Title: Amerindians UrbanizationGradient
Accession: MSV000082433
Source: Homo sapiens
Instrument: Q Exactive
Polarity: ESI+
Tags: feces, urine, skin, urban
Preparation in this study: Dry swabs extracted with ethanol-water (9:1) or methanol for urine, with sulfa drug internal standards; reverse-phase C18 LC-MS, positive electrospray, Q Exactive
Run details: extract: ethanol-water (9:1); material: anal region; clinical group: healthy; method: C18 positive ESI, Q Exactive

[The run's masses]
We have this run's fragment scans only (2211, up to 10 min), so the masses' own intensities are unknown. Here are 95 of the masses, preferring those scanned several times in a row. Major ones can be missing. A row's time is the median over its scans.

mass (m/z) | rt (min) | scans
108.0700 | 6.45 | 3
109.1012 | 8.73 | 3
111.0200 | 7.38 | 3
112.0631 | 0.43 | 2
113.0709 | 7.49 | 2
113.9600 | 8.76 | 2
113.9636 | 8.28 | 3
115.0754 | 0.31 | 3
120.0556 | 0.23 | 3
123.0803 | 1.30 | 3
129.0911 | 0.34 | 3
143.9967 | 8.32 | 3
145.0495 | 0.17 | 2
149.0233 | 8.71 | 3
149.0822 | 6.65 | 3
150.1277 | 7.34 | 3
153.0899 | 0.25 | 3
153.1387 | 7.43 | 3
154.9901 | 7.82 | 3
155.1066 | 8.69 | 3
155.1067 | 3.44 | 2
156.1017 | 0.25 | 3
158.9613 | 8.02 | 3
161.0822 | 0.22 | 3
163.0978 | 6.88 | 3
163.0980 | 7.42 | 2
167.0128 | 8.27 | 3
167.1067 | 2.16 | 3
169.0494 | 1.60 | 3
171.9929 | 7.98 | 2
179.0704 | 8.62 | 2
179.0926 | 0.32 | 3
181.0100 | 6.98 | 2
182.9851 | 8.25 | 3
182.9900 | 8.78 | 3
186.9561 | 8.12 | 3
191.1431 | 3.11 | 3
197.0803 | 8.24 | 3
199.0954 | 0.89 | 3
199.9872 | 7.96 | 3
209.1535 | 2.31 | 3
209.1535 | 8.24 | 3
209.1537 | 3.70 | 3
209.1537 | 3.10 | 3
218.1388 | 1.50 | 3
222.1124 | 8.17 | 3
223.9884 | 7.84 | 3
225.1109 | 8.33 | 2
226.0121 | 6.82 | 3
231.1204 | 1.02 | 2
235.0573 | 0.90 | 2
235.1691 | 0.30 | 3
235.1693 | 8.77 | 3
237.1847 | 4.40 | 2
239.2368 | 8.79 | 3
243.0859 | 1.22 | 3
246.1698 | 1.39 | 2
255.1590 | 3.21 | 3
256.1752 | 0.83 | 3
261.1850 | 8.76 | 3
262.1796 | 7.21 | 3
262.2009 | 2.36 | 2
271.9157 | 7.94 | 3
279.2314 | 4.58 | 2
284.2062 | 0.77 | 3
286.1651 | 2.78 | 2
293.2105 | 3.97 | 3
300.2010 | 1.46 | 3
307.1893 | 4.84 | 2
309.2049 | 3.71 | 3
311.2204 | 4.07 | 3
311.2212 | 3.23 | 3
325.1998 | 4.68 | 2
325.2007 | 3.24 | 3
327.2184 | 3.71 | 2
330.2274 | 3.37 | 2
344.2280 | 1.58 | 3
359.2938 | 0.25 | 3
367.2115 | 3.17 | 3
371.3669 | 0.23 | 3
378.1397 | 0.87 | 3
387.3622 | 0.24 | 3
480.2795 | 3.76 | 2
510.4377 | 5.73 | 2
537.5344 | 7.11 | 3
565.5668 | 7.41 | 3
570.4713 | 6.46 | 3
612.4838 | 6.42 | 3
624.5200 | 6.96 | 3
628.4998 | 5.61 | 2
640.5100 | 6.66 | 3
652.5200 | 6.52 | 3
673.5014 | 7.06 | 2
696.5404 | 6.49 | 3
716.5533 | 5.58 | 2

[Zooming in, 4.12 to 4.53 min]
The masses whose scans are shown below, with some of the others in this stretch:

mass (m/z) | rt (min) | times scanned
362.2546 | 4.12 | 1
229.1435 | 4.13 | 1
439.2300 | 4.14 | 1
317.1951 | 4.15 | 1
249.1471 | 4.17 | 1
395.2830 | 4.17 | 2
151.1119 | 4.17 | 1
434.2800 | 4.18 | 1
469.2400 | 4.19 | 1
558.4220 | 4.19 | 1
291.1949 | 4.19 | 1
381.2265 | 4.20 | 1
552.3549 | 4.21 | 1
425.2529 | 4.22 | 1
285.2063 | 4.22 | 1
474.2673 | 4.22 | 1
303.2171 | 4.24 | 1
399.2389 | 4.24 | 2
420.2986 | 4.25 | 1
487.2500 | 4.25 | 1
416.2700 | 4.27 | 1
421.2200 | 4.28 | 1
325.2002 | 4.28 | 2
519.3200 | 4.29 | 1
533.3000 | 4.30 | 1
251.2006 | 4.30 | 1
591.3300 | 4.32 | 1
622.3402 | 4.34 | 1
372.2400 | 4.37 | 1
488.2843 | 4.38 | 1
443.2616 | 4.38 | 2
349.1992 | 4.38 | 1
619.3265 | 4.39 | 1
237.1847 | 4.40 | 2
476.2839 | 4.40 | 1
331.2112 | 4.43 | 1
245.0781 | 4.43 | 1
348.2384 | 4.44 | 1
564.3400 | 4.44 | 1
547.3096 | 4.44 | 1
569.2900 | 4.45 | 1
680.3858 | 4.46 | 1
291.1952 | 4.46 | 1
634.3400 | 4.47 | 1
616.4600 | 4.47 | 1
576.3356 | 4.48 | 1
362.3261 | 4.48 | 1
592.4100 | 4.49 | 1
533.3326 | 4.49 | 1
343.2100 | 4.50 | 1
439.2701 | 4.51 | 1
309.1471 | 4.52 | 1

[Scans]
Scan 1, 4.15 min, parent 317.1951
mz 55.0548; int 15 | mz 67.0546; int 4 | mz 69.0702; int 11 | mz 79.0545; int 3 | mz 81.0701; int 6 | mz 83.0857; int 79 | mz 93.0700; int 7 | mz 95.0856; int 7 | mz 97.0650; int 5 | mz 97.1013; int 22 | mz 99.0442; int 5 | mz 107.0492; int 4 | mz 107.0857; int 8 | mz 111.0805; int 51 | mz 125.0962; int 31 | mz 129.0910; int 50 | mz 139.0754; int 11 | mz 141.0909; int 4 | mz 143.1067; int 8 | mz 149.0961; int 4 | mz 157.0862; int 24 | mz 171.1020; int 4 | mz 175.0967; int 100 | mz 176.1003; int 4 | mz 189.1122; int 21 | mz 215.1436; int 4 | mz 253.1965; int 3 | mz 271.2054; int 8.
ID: Likely formula C16H28O6 ([M+H]+, ion C16H29O6+). (p = 0.96).
Candidates for C16H28O6 [M+H]+, with the chance of each: O=C(O)CCCCCCCOC(=O)CCCCCCC(=O)O (in silico): 0.14; CCC(CCCC(=O)O)COC(=O)CCCCCCC(=O)O (in silico): 0.04; not listed: 0.82
Fragment ions: 215.1436 C15H19O+; 189.1122 C9H17O4+ (C7H12O2 lost); 175.0967 C8H15O4+ (C8H14O2 lost); 171.1020 C9H15O3+ (C7H14O3 lost); 157.0862 C8H13O3+ (C8H16O3 lost); 149.0961 C10H13O+; 143.1067 C8H15O2+ (C8H14O4 lost); 141.0909 C8H13O2+ (C8H16O4 lost); 139.0754 C8H11O2+ (C8H18O4 lost); 129.0910 C7H13O2+ (C9H16O4 lost); 111.0805 C7H11O+; 107.0857 C8H11+; 107.0492 C7H7O+; 99.0442 C5H7O2+; 97.1013 C7H13+; 97.0650 C6H9O+; 95.0856 C7H11+; 93.0700 C7H9+; 83.0857 C6H11+; 81.0701 C6H9+; 69.0702 C5H9+; 67.0546 C5H7+; 55.0548 C4H7+

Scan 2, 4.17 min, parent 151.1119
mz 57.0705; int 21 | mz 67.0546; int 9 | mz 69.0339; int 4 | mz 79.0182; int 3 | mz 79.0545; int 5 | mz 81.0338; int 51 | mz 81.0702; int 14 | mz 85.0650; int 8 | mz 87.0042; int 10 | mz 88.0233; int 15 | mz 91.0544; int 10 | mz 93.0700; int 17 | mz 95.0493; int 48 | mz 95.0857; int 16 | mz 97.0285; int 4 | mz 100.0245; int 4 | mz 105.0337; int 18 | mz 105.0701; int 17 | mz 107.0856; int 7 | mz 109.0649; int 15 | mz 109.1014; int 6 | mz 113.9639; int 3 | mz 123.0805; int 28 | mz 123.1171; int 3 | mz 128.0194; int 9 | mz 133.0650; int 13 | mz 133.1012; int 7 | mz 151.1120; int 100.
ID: Composition C10H15O+; not identified further. (p = 1.00).
Fragment ions: 151.1120 C10H15O+ precursor; 123.1171 C9H15+ (CO lost); 109.1014 C8H13+ (C2H2O lost); 109.0649 C7H9O+ (C3H6 lost); 107.0856 C8H11+ (C2H4O lost); 105.0701 C8H9+ (C2H6O lost); 95.0857 C7H11+ (C3H4O lost); 95.0493 C6H7O+ (C4H8 lost); 93.0700 C7H9+ (C3H6O lost); 91.0544 C7H7+ (C3H8O lost); 85.0650 C5H9O+ (C5H6 lost); 81.0702 C6H9+ (C4H6O lost); 81.0338 C5H5O+ (C5H10 lost); 79.0545 C6H7+ (C4H8O lost); 79.0182 C5H3O+ (C5H12 lost); 69.0339 C4H5O+ (C6H10 lost); 67.0546 C5H7+ (C5H8O lost); 57.0705 C4H9+ (C6H6O lost)

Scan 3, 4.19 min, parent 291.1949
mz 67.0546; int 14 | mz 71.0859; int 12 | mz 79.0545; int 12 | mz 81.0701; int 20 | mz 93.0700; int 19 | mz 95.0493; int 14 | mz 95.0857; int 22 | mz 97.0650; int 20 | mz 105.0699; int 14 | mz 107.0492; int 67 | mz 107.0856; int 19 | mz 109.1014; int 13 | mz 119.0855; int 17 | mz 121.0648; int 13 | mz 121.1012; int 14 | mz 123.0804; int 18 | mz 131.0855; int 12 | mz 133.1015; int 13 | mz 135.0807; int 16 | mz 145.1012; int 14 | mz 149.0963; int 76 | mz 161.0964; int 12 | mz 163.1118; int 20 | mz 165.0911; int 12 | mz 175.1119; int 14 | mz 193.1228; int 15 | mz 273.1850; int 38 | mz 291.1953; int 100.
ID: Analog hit: FA 18:4 | [M+H]+ | delta +13.9793 | +O -H2. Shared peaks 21, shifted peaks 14. Likely C18H26O3, observed as [M+H]+. Reads as CH2 oxidized to a carbonyl. The link is tentative.
Fragment ions: 291.1953 C18H27O3+ precursor; 273.1850 C18H25O2+ (H2O lost); 193.1228 C12H17O2+ (C6H10O lost); 175.1119 C12H15O+ (C6H12O2 lost); 165.0911 C10H13O2+ (C8H14O lost); 163.1118 C11H15O+ (C7H12O2 lost); 161.0964 C11H13O+ (C7H14O2 lost); 149.0963 C10H13O+ (C8H14O2 lost); 145.1012 C11H13+ (C7H14O3 lost); 131.0855 C10H11+ (C8H16O3 lost); 121.0648 C8H9O+ (C10H18O2 lost); 119.0855 C9H11+ (C9H16O3 lost); 109.1014 C8H13+ (C10H14O3 lost); 107.0856 C8H11+ (C10H16O3 lost); 107.0492 C7H7O+ (C11H20O2 lost); 105.0699 C8H9+ (C10H18O3 lost); 97.0650 C6H9O+ (C12H18O2 lost); 95.0857 C7H11+ (C11H16O3 lost); 95.0493 C6H7O+ (C12H20O2 lost); 93.0700 C7H9+ (C11H18O3 lost); 81.0701 C6H9+; 79.0545 C6H7+; 71.0859 C5H11+; 67.0546 C5H7+

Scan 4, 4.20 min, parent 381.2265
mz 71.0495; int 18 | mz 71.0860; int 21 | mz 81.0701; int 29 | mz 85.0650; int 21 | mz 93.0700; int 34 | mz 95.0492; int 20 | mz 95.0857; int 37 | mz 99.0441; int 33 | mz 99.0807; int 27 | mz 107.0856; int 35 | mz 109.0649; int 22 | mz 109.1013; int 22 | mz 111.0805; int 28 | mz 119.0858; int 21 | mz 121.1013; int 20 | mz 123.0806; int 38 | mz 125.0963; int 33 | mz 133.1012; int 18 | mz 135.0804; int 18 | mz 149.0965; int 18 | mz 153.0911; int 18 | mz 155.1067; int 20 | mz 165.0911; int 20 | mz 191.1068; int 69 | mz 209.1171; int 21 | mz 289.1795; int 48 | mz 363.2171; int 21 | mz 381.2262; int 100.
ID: Best ion formula, uncertain: C21H33O6+. (p = 0.64).
Fragment ions: 381.2262 C21H33O6+ precursor; 363.2171 C21H31O5+ (H2O lost); 289.1795 C18H25O3+ (C3H8O3 lost); 209.1171 C12H17O3+ (C9H16O3 lost); 191.1068 C12H15O2+ (C9H18O4 lost); 165.0911 C10H13O2+; 155.1067 C9H15O2+; 153.0911 C9H13O2+; 149.0965 C10H13O+; 119.0858 C9H11+; 111.0805 C7H11O+; 109.1013 C8H13+; 109.0649 C7H9O+; 107.0856 C8H11+; 99.0807 C6H11O+; 99.0441 C5H7O2+; 95.0857 C7H11+; 95.0492 C6H7O+; 93.0700 C7H9+; 85.0650 C5H9O+; 81.0701 C6H9+; 71.0860 C5H11+; 71.0495 C4H7O+

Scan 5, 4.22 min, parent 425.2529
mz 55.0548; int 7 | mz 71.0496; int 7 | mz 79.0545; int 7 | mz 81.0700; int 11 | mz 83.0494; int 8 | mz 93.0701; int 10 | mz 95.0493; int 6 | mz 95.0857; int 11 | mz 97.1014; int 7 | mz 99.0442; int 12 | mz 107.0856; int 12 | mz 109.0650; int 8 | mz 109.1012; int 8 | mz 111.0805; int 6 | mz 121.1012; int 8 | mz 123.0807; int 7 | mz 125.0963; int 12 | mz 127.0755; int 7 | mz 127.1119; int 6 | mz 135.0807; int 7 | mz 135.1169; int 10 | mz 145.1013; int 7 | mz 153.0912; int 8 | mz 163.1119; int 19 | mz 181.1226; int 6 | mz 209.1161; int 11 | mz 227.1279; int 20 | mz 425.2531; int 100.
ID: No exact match. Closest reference: 2-[5-[2-[2-[5-(2-oxopropyl)oxolan-2-yl]propanoyloxy]butyl]oxolan-2-yl]propanoic acid, CCC(CC1CCC(C(C)C(=O)O)O1)OC(=O)C(C)C1CCC(CC(C)=O)O1 ([M+H-H2O]+ 381.2272), shifted by +44.0262 (+C2H4O). 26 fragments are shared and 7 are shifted. That gives C23H37O7+. Treat the relationship as a lead only.
Fragment ions: 425.2531 C23H37O7+ precursor; 227.1279 C12H19O4+ (C11H18O3 lost); 181.1226 C11H17O2+; 163.1119 C11H15O+; 153.0912 C9H13O2+; 145.1013 C11H13+; 135.1169 C10H15+; 127.0755 C7H11O2+; 111.0805 C7H11O+; 109.1012 C8H13+; 109.0650 C7H9O+; 107.0856 C8H11+; 97.1014 C7H13+; 95.0857 C7H11+; 95.0493 C6H7O+; 93.0701 C7H9+; 83.0494 C5H7O+; 81.0700 C6H9+; 79.0545 C6H7+; 71.0496 C4H7O+; 55.0548 C4H7+

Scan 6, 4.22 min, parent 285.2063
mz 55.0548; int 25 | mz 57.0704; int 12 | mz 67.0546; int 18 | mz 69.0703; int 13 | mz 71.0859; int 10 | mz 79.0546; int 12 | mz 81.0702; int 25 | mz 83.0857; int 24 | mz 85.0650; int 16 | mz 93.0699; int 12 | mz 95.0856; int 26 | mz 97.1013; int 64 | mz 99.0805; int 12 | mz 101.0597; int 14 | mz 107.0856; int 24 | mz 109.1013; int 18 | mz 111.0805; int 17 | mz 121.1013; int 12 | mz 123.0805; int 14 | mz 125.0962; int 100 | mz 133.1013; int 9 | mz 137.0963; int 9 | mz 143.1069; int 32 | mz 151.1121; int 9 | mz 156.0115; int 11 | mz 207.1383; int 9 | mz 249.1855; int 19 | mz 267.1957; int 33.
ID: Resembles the [M+H]+ spectrum of FA 14:1 (m/z 227.2006); the precursor differs by +C2H2O2. 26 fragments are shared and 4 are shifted. Likely C16H28O4, observed as [M+H]+. The scaffold is a hypothesis.
Fragment ions: 267.1957 C16H27O3+ (H2O lost); 249.1855 C16H25O2+ (2 H2O lost); 207.1383 C13H19O2+; 143.1069 C8H15O2+ (C8H14O2 lost); 111.0805 C7H11O+ (C9H18O3 lost); 109.1013 C8H13+ (C8H16O4 lost); 107.0856 C8H11+ (C8H18O4 lost); 101.0597 C5H9O2+ (C11H20O2 lost); 99.0805 C6H11O+ (C10H18O3 lost); 97.1013 C7H13+ (C9H16O4 lost); 95.0856 C7H11+ (C9H18O4 lost); 93.0699 C7H9+ (C9H20O4 lost); 85.0650 C5H9O+; 83.0857 C6H11+; 81.0702 C6H9+; 79.0546 C6H7+; 71.0859 C5H11+; 69.0703 C5H9+; 67.0546 C5H7+; 57.0704 C4H9+; 55.0548 C4H7+

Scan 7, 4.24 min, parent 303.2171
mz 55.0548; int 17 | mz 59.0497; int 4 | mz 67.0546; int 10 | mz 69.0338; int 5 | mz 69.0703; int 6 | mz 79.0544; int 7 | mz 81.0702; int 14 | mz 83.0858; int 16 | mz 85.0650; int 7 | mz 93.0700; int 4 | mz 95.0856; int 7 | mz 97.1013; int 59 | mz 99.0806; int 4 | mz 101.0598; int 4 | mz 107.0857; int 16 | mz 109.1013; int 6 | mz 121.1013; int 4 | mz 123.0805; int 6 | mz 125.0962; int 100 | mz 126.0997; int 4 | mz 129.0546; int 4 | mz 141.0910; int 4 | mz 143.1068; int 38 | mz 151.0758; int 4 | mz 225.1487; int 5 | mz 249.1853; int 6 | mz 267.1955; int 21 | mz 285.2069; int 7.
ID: Likely formula C16H30O5 ([M+H]+, ion C16H31O5+). (p = 0.96).
Candidates for C16H30O5 [M+H]+, with the chance of each: 8-(8-hydroxyoctanoyloxy)octanoic acid, O=C(O)CCCCCCCOC(=O)CCCCCCCO: 0.10; not listed: 0.90
Fragment ions: 285.2069 C16H29O4+ (H2O lost); 267.1955 C16H27O3+ (2 H2O lost); 249.1853 C16H25O2+ (3 H2O lost); 225.1487 C13H21O3+; 143.1068 C8H15O2+ (C8H16O3 lost); 141.0910 C8H13O2+ (C8H18O3 lost); 109.1013 C8H13+ (C8H18O5 lost); 107.0857 C8H11+; 97.1013 C7H13+; 95.0856 C7H11+; 93.0700 C7H9+; 85.0650 C5H9O+; 83.0858 C6H11+; 81.0702 C6H9+; 79.0544 C6H7+; 69.0703 C5H9+; 69.0338 C4H5O+; 67.0546 C5H7+; 55.0548 C4H7+

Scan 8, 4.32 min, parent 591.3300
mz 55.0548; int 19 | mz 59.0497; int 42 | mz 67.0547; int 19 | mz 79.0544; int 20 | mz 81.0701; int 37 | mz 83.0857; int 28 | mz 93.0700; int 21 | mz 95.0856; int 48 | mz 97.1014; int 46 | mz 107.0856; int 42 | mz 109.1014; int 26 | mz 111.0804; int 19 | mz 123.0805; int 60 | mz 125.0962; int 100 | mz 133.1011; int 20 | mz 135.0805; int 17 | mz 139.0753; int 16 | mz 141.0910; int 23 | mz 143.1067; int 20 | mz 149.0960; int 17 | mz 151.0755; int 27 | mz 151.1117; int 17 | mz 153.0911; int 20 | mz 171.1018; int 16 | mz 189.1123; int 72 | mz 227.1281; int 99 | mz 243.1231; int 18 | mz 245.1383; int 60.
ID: Fragments with one fitting formula: 171.1018 C9H15O3+, 143.1067 C8H15O2+, 109.1014 C8H13+, 107.0856 C8H11+, 97.1014 C7H13+, 95.0856 C7H11+, 93.0700 C7H9+, 83.0857 C6H11+, 81.0701 C6H9+, 79.0544 C6H7+, 67.0547 C5H7+, 59.0497 C3H7O+, 55.0548 C4H7+. Ranked ion formulas (unconfirmed): C36H47O7+ 0.28. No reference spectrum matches.

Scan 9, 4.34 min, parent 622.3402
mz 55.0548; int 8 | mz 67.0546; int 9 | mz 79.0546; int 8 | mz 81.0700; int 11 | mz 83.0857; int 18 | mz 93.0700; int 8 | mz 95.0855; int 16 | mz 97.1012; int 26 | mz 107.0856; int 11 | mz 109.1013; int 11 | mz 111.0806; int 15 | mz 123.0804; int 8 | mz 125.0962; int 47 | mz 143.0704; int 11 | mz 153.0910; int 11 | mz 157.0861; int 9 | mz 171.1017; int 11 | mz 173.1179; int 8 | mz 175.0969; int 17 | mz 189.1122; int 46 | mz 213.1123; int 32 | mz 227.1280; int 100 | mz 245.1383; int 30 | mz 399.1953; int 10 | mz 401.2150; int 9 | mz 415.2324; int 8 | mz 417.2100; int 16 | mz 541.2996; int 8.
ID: Fragments with one fitting formula: 173.1179 C9H17O3+, 171.1017 C9H15O3+, 157.0861 C8H13O3+, 143.0704 C7H11O3+, 111.0806 C7H11O+, 109.1013 C8H13+, 107.0856 C8H11+, 97.1012 C7H13+, 95.0855 C7H11+, 93.0700 C7H9+, 83.0857 C6H11+, 81.0700 C6H9+, 79.0546 C6H7+, 67.0546 C5H7+, 55.0548 C4H7+. No formula scored well. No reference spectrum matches.

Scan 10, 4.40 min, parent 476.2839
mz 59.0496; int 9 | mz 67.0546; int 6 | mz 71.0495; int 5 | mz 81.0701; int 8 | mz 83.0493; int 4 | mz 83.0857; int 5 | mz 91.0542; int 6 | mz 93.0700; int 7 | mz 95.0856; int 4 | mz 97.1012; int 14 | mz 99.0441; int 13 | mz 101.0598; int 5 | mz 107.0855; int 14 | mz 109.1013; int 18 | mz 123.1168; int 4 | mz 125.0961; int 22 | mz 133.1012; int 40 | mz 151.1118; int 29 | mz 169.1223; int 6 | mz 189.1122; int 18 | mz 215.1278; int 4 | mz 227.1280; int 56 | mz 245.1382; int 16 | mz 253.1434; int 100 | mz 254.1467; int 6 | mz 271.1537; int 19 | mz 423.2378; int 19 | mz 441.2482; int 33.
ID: Likely formula C23H38O9 ([M+NH4]+, ion C23H42NO9+). This scan alone may not settle the call. (p = 0.71).
Fragment ions: 441.2482 C23H37O8+ (H2O + NH3 lost); 423.2378 C23H35O7+ (2 H2O + NH3 lost); 271.1537 C14H23O5+; 253.1434 C14H21O4+; 245.1382 C12H21O5+; 227.1280 C12H19O4+; 215.1278 C11H19O4+; 189.1122 C9H17O4+; 169.1223 C10H17O2+; 151.1118 C10H15O+; 123.1168 C9H15+; 109.1013 C8H13+; 107.0855 C8H11+; 101.0598 C5H9O2+; 99.0441 C5H7O2+; 97.1012 C7H13+; 95.0856 C7H11+; 93.0700 C7H9+; 91.0542 C7H7+; 83.0857 C6H11+; 81.0701 C6H9+; 71.0495 C4H7O+; 67.0546 C5H7+; 59.0496 C3H7O+

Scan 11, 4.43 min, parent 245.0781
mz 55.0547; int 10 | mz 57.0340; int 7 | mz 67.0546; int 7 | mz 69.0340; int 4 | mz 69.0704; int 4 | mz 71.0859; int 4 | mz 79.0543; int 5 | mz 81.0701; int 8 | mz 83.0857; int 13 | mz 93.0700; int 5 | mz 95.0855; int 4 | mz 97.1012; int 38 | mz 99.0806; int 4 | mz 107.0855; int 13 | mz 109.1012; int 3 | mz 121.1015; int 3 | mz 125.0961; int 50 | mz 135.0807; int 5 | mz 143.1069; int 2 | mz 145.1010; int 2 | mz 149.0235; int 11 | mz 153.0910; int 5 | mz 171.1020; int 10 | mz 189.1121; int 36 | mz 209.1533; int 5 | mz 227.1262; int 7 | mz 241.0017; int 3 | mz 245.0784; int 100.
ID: Best ion formula, uncertain: C12H14NaO4+. This scan alone may not settle the call. (p = 0.84).
Fragment ions: 245.0784 C12H14NaO4+ precursor; 153.0910 C9H13O2+ (C3HNaO2 lost); 149.0235 C8H5O3+ (C4H9NaO lost); 109.1012 C8H13+ (C4HNaO4 lost); 107.0855 C8H11+ (C4H3NaO4 lost); 99.0806 C6H11O+ (C6H3NaO3 lost); 95.0855 C7H11+ (C5H3NaO4 lost); 93.0700 C7H9+ (C5H5NaO4 lost); 83.0857 C6H11+ (C6H3NaO4 lost); 81.0701 C6H9+ (C6H5NaO4 lost); 79.0543 C6H7+ (C6H7NaO4 lost); 71.0859 C5H11+ (C7H3NaO4 lost); 69.0704 C5H9+ (C7H5NaO4 lost); 69.0340 C4H5O+ (C8H9NaO3 lost); 67.0546 C5H7+ (C7H7NaO4 lost); 57.0340 C3H5O+ (C9H9NaO3 lost); 55.0547 C4H7+ (C8H7NaO4 lost)

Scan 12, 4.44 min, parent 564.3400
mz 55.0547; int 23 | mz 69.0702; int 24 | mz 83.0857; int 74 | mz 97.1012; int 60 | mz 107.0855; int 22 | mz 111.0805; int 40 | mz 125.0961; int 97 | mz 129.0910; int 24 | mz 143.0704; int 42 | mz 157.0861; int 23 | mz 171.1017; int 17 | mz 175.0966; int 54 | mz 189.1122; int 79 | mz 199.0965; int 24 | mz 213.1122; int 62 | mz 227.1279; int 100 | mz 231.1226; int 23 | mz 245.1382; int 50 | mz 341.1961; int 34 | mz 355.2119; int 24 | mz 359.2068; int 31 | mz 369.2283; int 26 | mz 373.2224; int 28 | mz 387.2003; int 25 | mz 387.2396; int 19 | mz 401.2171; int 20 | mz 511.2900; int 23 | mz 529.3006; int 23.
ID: Best ion formula, uncertain: C27H50NO11+.
Fragment ions: 529.3006 C27H45O10+ (H2O + NH3 lost); 511.2900 C27H43O9+ (2 H2O + NH3 lost); 401.2171 C20H33O8+ (C7H17NO3 lost); 387.2396 C20H35O7+ (C7H15NO4 lost); 387.2003 C19H31O8+ (C8H19NO3 lost); 373.2224 C19H33O7+ (C8H17NO4 lost); 369.2283 C20H33O6+ (C7H17NO5 lost); 359.2068 C18H31O7+; 355.2119 C19H31O6+; 341.1961 C18H29O6+; 245.1382 C12H21O5+; 231.1226 C11H19O5+; 227.1279 C12H19O4+; 213.1122 C11H17O4+; 199.0965 C10H15O4+; 189.1122 C9H17O4+; 175.0966 C8H15O4+; 171.1017 C9H15O3+; 157.0861 C8H13O3+; 143.0704 C7H11O3+; 129.0910 C7H13O2+; 111.0805 C7H11O+; 107.0855 C8H11+; 97.1012 C7H13+; 83.0857 C6H11+; 69.0702 C5H9+; 55.0547 C4H7+

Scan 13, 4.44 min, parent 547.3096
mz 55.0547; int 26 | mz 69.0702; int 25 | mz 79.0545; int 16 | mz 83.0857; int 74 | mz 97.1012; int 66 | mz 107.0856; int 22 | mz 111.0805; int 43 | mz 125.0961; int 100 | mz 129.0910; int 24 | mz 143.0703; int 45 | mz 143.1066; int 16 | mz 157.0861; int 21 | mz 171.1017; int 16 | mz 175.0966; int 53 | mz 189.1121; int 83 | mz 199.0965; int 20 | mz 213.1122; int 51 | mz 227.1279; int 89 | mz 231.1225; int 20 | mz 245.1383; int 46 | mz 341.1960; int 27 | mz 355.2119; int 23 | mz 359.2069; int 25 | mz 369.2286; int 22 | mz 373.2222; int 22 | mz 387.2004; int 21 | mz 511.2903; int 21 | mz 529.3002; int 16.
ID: Best ion formula, uncertain: C27H47O11+.
Fragment ions: 529.3002 C27H45O10+ (H2O lost); 511.2903 C27H43O9+ (2 H2O lost); 387.2004 C19H31O8+ (C8H16O3 lost); 373.2222 C19H33O7+ (C8H14O4 lost); 369.2286 C20H33O6+ (C7H14O5 lost); 359.2069 C18H31O7+ (C9H16O4 lost); 355.2119 C19H31O6+ (C8H16O5 lost); 341.1960 C18H29O6+; 245.1383 C12H21O5+; 231.1225 C11H19O5+; 227.1279 C12H19O4+; 213.1122 C11H17O4+; 199.0965 C10H15O4+; 189.1121 C9H17O4+; 175.0966 C8H15O4+; 171.1017 C9H15O3+; 157.0861 C8H13O3+; 143.1066 C8H15O2+; 143.0703 C7H11O3+; 129.0910 C7H13O2+; 111.0805 C7H11O+; 107.0856 C8H11+; 97.1012 C7H13+; 83.0857 C6H11+; 79.0545 C6H7+; 69.0702 C5H9+; 55.0547 C4H7+

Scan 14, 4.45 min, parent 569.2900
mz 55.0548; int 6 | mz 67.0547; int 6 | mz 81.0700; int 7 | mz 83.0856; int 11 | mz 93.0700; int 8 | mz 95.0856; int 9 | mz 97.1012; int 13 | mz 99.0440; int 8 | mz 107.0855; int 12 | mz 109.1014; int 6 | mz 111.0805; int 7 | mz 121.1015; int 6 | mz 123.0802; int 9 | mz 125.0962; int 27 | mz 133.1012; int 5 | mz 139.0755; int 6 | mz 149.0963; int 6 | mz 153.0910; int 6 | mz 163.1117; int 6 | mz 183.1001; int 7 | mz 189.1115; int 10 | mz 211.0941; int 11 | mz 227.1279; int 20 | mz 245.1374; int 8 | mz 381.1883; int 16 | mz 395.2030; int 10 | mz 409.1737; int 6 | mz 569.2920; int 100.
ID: Best ion formula, uncertain: C27H46NaO11+.
Fragment ions: 569.2920 C27H46NaO11+ precursor; 395.2030 C19H32NaO7+ (C8H14O4 lost); 381.1883 C18H30NaO7+ (C9H16O4 lost); 245.1374 C12H21O5+; 227.1279 C12H19O4+; 211.0941 C9H16NaO4+; 189.1115 C9H17O4+; 183.1001 C8H16NaO3+; 163.1117 C11H15O+; 153.0910 C9H13O2+; 149.0963 C10H13O+; 139.0755 C8H11O2+; 111.0805 C7H11O+; 109.1014 C8H13+; 107.0855 C8H11+; 99.0440 C5H7O2+; 97.1012 C7H13+; 95.0856 C7H11+; 93.0700 C7H9+; 83.0856 C6H11+; 81.0700 C6H9+; 67.0547 C5H7+; 55.0548 C4H7+

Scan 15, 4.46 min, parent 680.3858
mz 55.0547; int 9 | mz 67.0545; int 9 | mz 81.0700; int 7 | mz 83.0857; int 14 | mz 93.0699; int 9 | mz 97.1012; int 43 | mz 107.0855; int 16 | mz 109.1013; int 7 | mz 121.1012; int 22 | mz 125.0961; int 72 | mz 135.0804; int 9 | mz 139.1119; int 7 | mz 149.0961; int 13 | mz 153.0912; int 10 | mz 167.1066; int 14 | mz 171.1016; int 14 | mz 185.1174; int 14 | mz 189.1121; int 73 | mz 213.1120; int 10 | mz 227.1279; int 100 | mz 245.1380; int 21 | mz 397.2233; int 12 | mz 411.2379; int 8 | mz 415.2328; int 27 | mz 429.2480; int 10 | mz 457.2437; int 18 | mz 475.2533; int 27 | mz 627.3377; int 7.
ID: Best ion formula, uncertain: C32H58NO14+.
Fragment ions: 627.3377 C32H51O12+ (2 H2O + NH3 lost); 475.2533 C23H39O10+; 457.2437 C23H37O9+; 429.2480 C22H37O8+; 415.2328 C21H35O8+; 411.2379 C22H35O7+; 397.2233 C21H33O7+; 245.1380 C12H21O5+; 227.1279 C12H19O4+; 213.1120 C11H17O4+; 189.1121 C9H17O4+; 185.1174 C10H17O3+; 171.1016 C9H15O3+; 167.1066 C10H15O2+; 153.0912 C9H13O2+; 149.0961 C10H13O+; 139.1119 C9H15O+; 109.1013 C8H13+; 107.0855 C8H11+; 97.1012 C7H13+; 93.0699 C7H9+; 83.0857 C6H11+; 81.0700 C6H9+; 67.0545 C5H7+; 55.0547 C4H7+

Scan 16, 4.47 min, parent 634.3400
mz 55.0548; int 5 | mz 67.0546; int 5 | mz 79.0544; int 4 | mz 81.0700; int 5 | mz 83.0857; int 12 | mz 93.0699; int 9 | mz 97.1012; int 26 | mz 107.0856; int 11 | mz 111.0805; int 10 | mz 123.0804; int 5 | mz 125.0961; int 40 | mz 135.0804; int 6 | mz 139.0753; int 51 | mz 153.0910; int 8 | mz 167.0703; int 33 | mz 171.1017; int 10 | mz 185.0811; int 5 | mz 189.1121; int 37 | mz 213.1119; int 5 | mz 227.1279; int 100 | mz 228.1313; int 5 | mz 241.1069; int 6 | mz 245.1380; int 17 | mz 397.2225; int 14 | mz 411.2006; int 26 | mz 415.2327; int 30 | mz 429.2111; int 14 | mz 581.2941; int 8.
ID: Best ion formula, uncertain: C30H52NO13+. (p = 0.69).
Fragment ions: 581.2941 C30H45O11+ (2 H2O + NH3 lost); 429.2111 C21H33O9+; 415.2327 C21H35O8+; 411.2006 C21H31O8+; 397.2225 C21H33O7+; 245.1380 C12H21O5+; 241.1069 C12H17O5+; 227.1279 C12H19O4+; 213.1119 C11H17O4+; 189.1121 C9H17O4+; 185.0811 C9H13O4+; 171.1017 C9H15O3+; 167.0703 C9H11O3+; 153.0910 C9H13O2+; 139.0753 C8H11O2+; 111.0805 C7H11O+; 107.0856 C8H11+; 97.1012 C7H13+; 93.0699 C7H9+; 83.0857 C6H11+; 81.0700 C6H9+; 79.0544 C6H7+; 67.0546 C5H7+; 55.0548 C4H7+

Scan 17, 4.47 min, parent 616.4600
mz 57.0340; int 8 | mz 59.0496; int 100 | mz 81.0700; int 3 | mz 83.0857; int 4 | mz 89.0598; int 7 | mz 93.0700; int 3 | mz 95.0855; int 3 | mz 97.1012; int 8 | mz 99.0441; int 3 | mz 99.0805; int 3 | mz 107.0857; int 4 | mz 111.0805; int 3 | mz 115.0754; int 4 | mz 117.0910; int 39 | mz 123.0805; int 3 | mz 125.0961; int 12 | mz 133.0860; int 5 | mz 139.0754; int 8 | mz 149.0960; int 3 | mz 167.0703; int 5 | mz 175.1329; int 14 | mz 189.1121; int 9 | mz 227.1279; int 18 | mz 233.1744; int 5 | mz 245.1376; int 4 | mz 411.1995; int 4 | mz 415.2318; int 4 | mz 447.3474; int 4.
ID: [M+NH4]+ of C30H62O11, probably PPG (10), CC(O)COC(C)COC(C)COC(C)COC(C)COC(C)COC(C)COC(C)COC(C)COC(C)CO. (p = 0.74).
Candidates for C30H62O11 [M+NH4]+, with the chance of each: PPG (10), CC(O)COC(C)COC(C)COC(C)COC(C)COC(C)COC(C)COC(C)COC(C)COC(C)CO: 0.74; CC(O)COC(C)COC(C)COC(C)COC(C)COCC(C)OCC(C)OCC(C)OCC(C)OCC(C)O: 0.06; not listed: 0.20
Fragment ions: 233.1744 C12H25O4+; 227.1279 C12H19O4+; 189.1121 C9H17O4+; 175.1329 C9H19O3+; 167.0703 C9H11O3+; 139.0754 C8H11O2+; 117.0910 C6H13O2+; 115.0754 C6H11O2+; 107.0857 C8H11+; 97.1012 C7H13+; 89.0598 C4H9O2+ (*COC(C)CO); 83.0857 C6H11+; 59.0496 C3H7O+; 57.0340 C3H5O+

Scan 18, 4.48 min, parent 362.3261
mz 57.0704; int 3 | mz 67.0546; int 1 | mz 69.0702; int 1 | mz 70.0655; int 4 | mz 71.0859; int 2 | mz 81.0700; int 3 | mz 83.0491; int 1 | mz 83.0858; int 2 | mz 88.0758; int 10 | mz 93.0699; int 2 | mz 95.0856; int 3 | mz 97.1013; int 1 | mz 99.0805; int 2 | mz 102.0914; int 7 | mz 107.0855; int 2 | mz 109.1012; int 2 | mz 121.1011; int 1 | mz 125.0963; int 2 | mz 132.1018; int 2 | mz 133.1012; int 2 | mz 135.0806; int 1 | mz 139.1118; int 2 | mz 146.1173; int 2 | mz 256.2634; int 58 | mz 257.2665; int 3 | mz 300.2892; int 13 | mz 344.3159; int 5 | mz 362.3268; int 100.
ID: Composition C20H44NO4+; not identified further. (p = 0.98).
Fragment ions: 362.3268 C20H44NO4+ precursor; 344.3159 C20H42NO3+ (H2O lost); 300.2892 C18H38NO2+ (C2H6O2 lost); 256.2634 C16H34NO+ (C4H10O3 lost); 102.0914 C5H12NO+; 95.0856 C7H11+; 88.0758 C4H10NO+; 81.0700 C6H9+; 71.0859 C5H11+; 70.0655 C4H8N+; 57.0704 C4H9+

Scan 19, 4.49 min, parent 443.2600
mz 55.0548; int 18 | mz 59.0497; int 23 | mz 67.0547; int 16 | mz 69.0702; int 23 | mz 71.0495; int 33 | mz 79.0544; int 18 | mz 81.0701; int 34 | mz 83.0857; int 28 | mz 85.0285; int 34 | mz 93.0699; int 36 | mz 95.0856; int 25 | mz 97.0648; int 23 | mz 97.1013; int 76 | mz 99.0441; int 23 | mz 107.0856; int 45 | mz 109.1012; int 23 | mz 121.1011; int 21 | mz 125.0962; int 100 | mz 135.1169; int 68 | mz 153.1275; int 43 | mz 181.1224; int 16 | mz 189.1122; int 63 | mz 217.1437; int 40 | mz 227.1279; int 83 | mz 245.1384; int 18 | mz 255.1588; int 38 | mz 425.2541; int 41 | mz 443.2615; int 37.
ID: Fragments with one fitting formula: 153.1275 C10H17O+, 135.1169 C10H15+, 109.1012 C8H13+, 107.0856 C8H11+, 99.0441 C5H7O2+, 97.1013 C7H13+, 97.0648 C6H9O+, 95.0856 C7H11+, 93.0699 C7H9+, 85.0285 C4H5O2+, 83.0857 C6H11+, 81.0701 C6H9+, 79.0544 C6H7+, 71.0495 C4H7O+, 69.0702 C5H9+, 67.0547 C5H7+, 59.0497 C3H7O+, 55.0548 C4H7+. No formula scored well. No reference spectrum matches.

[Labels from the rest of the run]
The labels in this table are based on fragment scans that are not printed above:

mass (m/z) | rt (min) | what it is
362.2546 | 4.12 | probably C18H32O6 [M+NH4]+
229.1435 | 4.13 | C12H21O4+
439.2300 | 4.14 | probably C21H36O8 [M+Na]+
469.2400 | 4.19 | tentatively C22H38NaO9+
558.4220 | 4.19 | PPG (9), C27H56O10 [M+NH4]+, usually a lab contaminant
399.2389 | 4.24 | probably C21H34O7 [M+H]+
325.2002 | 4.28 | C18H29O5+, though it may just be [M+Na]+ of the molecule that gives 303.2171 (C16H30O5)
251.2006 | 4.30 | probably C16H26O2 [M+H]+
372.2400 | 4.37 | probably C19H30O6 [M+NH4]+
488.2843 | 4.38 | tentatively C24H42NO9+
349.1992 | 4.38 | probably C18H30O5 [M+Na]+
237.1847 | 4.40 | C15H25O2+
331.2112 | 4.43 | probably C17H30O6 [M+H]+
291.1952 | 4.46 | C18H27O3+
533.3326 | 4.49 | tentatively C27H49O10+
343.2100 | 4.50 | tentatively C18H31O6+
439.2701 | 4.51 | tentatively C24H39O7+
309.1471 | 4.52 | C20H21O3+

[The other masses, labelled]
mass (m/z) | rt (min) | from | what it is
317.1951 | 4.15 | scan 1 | probably C16H28O6 [M+H]+
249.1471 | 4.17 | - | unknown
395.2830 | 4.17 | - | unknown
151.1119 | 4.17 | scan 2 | C10H15O+
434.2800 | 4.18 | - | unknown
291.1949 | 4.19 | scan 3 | probably C18H26O3 [M+H]+
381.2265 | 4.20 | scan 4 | tentatively C21H33O6+
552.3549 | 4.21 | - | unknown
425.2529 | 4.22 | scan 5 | C23H37O7+
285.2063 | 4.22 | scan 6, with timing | probably [M+H-H2O]+ of the molecule that gives 303.2171 (C16H30O5)
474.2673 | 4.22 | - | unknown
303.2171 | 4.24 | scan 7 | probably C16H30O5 [M+H]+
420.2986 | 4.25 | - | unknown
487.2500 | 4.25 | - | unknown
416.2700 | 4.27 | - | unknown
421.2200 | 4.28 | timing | probably [M+Na]+ of the molecule that gives 399.2389 (C21H34O7)
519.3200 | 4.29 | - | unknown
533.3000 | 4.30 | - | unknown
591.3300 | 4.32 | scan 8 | unknown
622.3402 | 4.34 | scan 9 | unknown
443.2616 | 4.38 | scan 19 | unknown
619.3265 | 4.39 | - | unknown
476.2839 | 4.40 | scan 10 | probably C23H38O9 [M+NH4]+
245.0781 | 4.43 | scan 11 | tentatively C12H14NaO4+
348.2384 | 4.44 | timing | probably [M+NH4]+ of the molecule that gives 331.2112 (C17H30O6)
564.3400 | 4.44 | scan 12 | tentatively C27H50NO11+
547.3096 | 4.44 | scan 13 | tentatively C27H47O11+
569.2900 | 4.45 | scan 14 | tentatively C27H46NaO11+
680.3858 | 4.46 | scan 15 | tentatively C32H58NO14+
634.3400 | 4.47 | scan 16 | tentatively C30H52NO13+
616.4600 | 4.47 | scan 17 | likely PPG (10), C30H62O11 [M+NH4]+, usually a lab contaminant
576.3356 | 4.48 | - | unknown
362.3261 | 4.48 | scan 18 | C20H44NO4+
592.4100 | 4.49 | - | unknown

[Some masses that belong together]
- At 4.24 min, 2 masses probably come from one molecule, C16H30O5: 303.2171 [M+H]+ and 285.2063 [M+H-H2O]+.
- At 4.24 min, 2 masses probably come from one molecule, C21H34O7: 399.2389 [M+H]+ and 421.2200 [M+Na]+.
- At 4.43 min, 2 masses probably come from one molecule, C17H30O6: 331.2112 [M+H]+ and 348.2384 [M+NH4]+.